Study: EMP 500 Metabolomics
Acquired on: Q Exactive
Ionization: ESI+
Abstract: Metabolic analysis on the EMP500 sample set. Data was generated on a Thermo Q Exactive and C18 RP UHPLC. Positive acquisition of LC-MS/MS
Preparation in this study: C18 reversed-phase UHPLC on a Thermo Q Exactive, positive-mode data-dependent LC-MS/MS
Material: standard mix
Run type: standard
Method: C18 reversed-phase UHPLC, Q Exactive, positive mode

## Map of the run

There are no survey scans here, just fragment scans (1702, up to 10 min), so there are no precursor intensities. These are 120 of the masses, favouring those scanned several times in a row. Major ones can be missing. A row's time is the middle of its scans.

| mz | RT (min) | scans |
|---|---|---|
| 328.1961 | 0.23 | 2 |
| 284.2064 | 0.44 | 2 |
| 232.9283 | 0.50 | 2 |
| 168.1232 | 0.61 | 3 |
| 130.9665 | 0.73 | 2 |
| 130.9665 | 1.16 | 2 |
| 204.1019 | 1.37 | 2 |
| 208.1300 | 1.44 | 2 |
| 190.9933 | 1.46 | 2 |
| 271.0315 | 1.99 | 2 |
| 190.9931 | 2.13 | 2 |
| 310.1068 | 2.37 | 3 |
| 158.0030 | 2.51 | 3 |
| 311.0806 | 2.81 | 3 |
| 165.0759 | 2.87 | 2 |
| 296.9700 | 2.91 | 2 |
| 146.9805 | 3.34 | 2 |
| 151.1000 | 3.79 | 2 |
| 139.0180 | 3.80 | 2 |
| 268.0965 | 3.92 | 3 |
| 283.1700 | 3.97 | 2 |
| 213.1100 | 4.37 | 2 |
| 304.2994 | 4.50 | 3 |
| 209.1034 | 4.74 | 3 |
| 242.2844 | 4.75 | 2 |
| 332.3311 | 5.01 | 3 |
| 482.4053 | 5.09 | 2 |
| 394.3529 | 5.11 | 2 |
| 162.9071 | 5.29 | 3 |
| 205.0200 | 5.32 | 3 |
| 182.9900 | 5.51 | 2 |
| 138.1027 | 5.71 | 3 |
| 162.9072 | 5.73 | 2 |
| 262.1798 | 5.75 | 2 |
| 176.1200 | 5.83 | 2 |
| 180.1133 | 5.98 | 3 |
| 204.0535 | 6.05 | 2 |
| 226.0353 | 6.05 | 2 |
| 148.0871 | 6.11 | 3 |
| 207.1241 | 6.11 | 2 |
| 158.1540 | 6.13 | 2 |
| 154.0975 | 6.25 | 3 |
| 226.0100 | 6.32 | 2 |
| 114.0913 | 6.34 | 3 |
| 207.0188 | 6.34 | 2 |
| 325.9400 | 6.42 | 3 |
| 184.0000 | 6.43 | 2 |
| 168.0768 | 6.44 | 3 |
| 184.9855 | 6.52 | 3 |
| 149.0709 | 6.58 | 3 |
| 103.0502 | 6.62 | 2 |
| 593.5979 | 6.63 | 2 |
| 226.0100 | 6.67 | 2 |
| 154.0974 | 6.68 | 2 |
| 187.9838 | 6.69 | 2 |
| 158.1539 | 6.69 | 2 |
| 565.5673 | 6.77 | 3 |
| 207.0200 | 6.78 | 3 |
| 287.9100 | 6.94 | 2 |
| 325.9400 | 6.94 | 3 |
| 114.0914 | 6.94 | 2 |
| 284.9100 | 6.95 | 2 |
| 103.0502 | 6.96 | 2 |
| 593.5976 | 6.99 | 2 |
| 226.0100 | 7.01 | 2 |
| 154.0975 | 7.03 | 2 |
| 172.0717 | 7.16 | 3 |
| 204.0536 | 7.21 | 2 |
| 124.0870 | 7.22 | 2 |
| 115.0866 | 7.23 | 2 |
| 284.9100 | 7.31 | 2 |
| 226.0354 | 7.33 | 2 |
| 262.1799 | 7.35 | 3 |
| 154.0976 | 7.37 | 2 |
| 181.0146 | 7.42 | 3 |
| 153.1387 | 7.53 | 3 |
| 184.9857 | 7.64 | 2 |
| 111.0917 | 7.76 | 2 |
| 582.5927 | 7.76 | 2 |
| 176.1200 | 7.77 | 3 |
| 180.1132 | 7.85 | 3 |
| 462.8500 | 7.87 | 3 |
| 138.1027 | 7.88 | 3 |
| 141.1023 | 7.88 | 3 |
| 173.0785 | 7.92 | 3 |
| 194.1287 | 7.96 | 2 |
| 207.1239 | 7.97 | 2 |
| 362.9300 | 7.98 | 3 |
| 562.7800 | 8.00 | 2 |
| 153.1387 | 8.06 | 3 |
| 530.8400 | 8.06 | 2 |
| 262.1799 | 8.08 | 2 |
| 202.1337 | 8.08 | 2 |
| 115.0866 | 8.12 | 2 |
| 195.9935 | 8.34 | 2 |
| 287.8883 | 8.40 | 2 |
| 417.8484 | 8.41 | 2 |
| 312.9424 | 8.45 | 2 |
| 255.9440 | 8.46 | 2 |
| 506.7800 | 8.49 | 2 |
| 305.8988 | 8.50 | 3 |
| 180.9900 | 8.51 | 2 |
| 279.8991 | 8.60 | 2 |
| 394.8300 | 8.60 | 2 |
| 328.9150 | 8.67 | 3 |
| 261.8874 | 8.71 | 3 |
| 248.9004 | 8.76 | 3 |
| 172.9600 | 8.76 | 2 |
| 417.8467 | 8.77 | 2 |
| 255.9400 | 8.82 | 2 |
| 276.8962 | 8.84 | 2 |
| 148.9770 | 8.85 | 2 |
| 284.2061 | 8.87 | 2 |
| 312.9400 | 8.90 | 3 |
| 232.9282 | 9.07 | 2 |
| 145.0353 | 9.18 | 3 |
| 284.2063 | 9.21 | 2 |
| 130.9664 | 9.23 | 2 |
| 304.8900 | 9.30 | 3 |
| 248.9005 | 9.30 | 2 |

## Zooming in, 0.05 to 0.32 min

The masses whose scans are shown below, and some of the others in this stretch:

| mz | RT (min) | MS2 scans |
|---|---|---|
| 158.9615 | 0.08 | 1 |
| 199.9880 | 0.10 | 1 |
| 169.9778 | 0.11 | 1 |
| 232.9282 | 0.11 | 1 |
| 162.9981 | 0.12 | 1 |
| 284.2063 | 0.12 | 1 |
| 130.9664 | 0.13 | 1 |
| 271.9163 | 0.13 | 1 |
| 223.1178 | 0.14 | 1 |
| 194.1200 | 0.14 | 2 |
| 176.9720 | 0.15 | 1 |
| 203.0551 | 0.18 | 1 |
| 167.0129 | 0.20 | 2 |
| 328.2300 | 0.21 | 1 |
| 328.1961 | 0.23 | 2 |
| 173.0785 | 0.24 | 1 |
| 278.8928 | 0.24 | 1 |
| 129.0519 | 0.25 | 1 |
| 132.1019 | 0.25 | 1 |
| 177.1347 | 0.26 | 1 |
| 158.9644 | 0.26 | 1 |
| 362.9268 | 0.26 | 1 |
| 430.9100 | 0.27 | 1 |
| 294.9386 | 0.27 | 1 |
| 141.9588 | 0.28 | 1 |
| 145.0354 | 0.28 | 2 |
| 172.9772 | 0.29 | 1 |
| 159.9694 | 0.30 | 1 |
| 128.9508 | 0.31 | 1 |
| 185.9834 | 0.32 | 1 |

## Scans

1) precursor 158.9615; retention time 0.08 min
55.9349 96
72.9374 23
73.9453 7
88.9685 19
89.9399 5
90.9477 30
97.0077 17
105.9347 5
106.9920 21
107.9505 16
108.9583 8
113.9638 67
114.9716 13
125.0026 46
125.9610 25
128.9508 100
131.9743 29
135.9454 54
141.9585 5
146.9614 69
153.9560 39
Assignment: Likely salt cluster ion.

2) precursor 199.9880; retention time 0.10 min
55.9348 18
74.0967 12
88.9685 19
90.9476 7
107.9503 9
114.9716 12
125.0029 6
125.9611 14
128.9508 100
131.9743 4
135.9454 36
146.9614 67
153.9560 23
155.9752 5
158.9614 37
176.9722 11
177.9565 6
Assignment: Likely inorganic or metal-containing ion.

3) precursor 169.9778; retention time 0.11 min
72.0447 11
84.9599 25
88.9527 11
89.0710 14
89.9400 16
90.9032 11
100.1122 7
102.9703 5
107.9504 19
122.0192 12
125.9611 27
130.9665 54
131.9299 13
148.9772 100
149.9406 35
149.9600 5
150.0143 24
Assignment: Likely inorganic or metal-containing ion.

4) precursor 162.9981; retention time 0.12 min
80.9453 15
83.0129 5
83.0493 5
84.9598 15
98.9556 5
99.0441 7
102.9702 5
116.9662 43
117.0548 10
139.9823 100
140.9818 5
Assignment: Likely inorganic or metal-containing ion. This scan alone may not settle the call.

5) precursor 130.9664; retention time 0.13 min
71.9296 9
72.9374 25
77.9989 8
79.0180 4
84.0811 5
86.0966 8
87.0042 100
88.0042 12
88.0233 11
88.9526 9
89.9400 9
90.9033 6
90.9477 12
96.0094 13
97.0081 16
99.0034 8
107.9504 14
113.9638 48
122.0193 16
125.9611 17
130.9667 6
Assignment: Likely iron adduct ion: FeC2H5NO2+.

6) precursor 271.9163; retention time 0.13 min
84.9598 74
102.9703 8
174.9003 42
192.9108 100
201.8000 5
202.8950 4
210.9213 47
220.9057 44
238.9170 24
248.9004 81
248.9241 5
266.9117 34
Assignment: Likely inorganic or metal-containing ion.

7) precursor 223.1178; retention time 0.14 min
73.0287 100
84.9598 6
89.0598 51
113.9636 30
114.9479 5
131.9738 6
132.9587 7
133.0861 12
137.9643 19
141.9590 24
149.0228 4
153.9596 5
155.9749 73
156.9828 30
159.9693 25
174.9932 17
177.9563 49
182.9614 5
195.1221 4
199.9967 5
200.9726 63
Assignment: Tentatively 2-[2-[2-(2-hydroxyethoxy)ethoxy]ethoxy]ethyl formate, O=COCCOCCOCCOCCO (C9H18O6, [M+H]+). Some main peaks are unassigned, so the spectrum may be mixed.

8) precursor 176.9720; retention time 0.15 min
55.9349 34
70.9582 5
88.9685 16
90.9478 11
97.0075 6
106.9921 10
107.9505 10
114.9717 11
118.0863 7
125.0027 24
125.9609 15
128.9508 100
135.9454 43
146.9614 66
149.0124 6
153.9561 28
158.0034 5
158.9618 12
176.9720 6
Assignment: Likely inorganic or metal-containing ion.

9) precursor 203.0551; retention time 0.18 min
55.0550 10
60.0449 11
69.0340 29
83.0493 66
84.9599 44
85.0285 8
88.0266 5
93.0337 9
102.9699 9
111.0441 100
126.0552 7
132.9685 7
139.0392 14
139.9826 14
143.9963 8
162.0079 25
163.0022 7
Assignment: C8H11O6+; most likely C8H10O6 as [M+H]+. No structure assigned.
Annotated peaks: 55.0550: C4H7+ loss of C4H4O6; 69.0340: C4H5O+ loss of C4H6O5; 83.0493: C5H7O+ loss of C3H4O5; 85.0285: C4H5O2+ loss of C4H6O4; 93.0337: C6H5O+ loss of C2H6O5; 111.0441: C6H7O2+ loss of C2H4O4; 139.0392: C7H7O3+ loss of CH2O2 + H2O

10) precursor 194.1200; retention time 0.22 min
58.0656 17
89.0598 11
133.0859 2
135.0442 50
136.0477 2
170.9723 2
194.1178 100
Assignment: C11H16NO2+; most likely C11H15NO2 as [M+H]+. No structure assigned.
Structure candidates for C11H15NO2 [M+H]+, most likely first: Butyl 4-aminobenzoate, CCCCOC(=O)c1ccc(N)cc1, p=20%; pentyl pyridine-4-carboxylate, CCCCCOC(=O)c1ccncc1, p=4%; other, p=76%
Annotated peaks: 58.0656: C3H8N+ loss of C8H8O2; 135.0442: C8H7O2+ loss of C3H9N; 194.1178: C11H16NO2+ (precursor)

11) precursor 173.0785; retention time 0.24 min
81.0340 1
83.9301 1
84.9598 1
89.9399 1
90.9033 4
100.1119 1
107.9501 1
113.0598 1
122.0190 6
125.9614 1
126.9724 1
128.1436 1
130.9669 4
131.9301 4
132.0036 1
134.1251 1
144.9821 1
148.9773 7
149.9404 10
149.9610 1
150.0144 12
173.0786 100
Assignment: Tentative composition C6H14NaO4+. This scan alone may not settle the call.

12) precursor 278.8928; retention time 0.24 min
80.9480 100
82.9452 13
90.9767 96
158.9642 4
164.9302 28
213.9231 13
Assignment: Likely inorganic or metal-containing ion.

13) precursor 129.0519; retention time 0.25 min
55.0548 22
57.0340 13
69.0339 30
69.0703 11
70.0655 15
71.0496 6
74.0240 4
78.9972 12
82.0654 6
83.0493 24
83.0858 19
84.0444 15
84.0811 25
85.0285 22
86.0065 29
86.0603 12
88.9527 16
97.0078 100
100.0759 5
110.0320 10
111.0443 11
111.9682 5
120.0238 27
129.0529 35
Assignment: Low-mass fragments fit 85.0285 C4H5O2+, 84.0444 C4H6NO+, 57.0340 C3H5O+. Commonly read as 84.0444 (glutamate or glutamine fragment), though other structures fit. Formula: undetermined. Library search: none.

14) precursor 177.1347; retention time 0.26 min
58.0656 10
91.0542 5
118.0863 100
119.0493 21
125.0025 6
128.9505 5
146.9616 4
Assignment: C6H17N4O2+; most likely C6H16N4O2 as [M+H]+. No structure assigned. This scan alone may not settle the call.
Structure candidates for C6H16N4O2 [M+H]+, most likely first: NC(N)=NCCNCC(O)CO (in silico), p=14%; 2-[(4S)-4-amino-5,5-dihydroxypentyl]guanidine, NC(N)=NCCCC(N)C(O)O, p=5%; other, p=81%
Annotated peaks: 58.0656: C3H8N+ loss of C3H9N3O2; 118.0863: C5H12NO2+ loss of CH5N3

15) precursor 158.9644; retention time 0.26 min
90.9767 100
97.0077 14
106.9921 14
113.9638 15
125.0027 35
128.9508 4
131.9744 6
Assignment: Likely salt cluster ion. This scan alone may not settle the call.

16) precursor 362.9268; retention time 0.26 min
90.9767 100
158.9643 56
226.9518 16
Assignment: Likely salt cluster ion.

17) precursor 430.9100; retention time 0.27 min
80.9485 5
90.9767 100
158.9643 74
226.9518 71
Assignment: Likely salt cluster ion.

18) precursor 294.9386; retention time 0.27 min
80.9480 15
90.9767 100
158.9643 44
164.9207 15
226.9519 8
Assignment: Likely salt cluster ion.

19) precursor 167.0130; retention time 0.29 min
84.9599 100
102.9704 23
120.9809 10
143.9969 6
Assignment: Likely inorganic or metal-containing ion.

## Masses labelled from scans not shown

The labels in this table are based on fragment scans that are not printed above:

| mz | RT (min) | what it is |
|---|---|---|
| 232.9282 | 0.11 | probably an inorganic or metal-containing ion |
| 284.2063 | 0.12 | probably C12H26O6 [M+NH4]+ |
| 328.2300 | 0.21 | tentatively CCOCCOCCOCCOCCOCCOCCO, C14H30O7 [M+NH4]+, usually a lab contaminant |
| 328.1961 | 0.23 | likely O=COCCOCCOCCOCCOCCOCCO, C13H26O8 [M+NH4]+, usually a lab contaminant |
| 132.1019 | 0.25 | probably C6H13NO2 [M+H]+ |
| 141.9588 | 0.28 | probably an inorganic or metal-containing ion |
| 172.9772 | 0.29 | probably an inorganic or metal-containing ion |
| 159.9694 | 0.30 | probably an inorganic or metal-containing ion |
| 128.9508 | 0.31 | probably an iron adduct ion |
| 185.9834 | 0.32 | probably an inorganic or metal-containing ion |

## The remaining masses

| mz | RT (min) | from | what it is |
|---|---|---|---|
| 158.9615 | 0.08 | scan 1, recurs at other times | probably a salt cluster ion (perhaps background, or a peak's tail) |
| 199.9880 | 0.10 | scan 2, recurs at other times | probably an inorganic or metal-containing ion (perhaps background, or a peak's tail) |
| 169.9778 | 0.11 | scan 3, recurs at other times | probably an inorganic or metal-containing ion (perhaps background, or a peak's tail) |
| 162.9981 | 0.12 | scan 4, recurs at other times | probably an inorganic or metal-containing ion (perhaps background, or a peak's tail) |
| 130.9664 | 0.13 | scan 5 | probably an iron adduct ion |
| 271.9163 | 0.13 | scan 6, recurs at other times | probably an inorganic or metal-containing ion (perhaps background, or a peak's tail) |
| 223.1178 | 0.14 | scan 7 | tentatively 2-[2-[2-(2-hydroxyethoxy)ethoxy]ethoxy]ethyl formate, C9H18O6 [M+H]+ (the spectrum may be mixed), usually a lab contaminant |
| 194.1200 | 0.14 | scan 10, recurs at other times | probably C11H15NO2 [M+H]+ (perhaps background, or a peak's tail) |
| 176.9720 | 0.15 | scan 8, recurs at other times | probably an inorganic or metal-containing ion (perhaps background, or a peak's tail) |
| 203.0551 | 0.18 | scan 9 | probably C8H10O6 [M+H]+ |
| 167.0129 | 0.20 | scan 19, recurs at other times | probably an inorganic or metal-containing ion (perhaps background, or a peak's tail) |
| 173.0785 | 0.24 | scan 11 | tentatively C6H14NaO4+ |
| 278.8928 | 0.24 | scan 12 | probably an inorganic or metal-containing ion |
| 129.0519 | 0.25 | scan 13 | unlabelled |
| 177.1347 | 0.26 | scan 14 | probably C6H16N4O2 [M+H]+ |
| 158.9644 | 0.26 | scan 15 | probably a salt cluster ion |
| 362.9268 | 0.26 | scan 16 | probably a salt cluster ion |
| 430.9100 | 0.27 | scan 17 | probably a salt cluster ion |
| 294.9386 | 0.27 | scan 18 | probably a salt cluster ion |
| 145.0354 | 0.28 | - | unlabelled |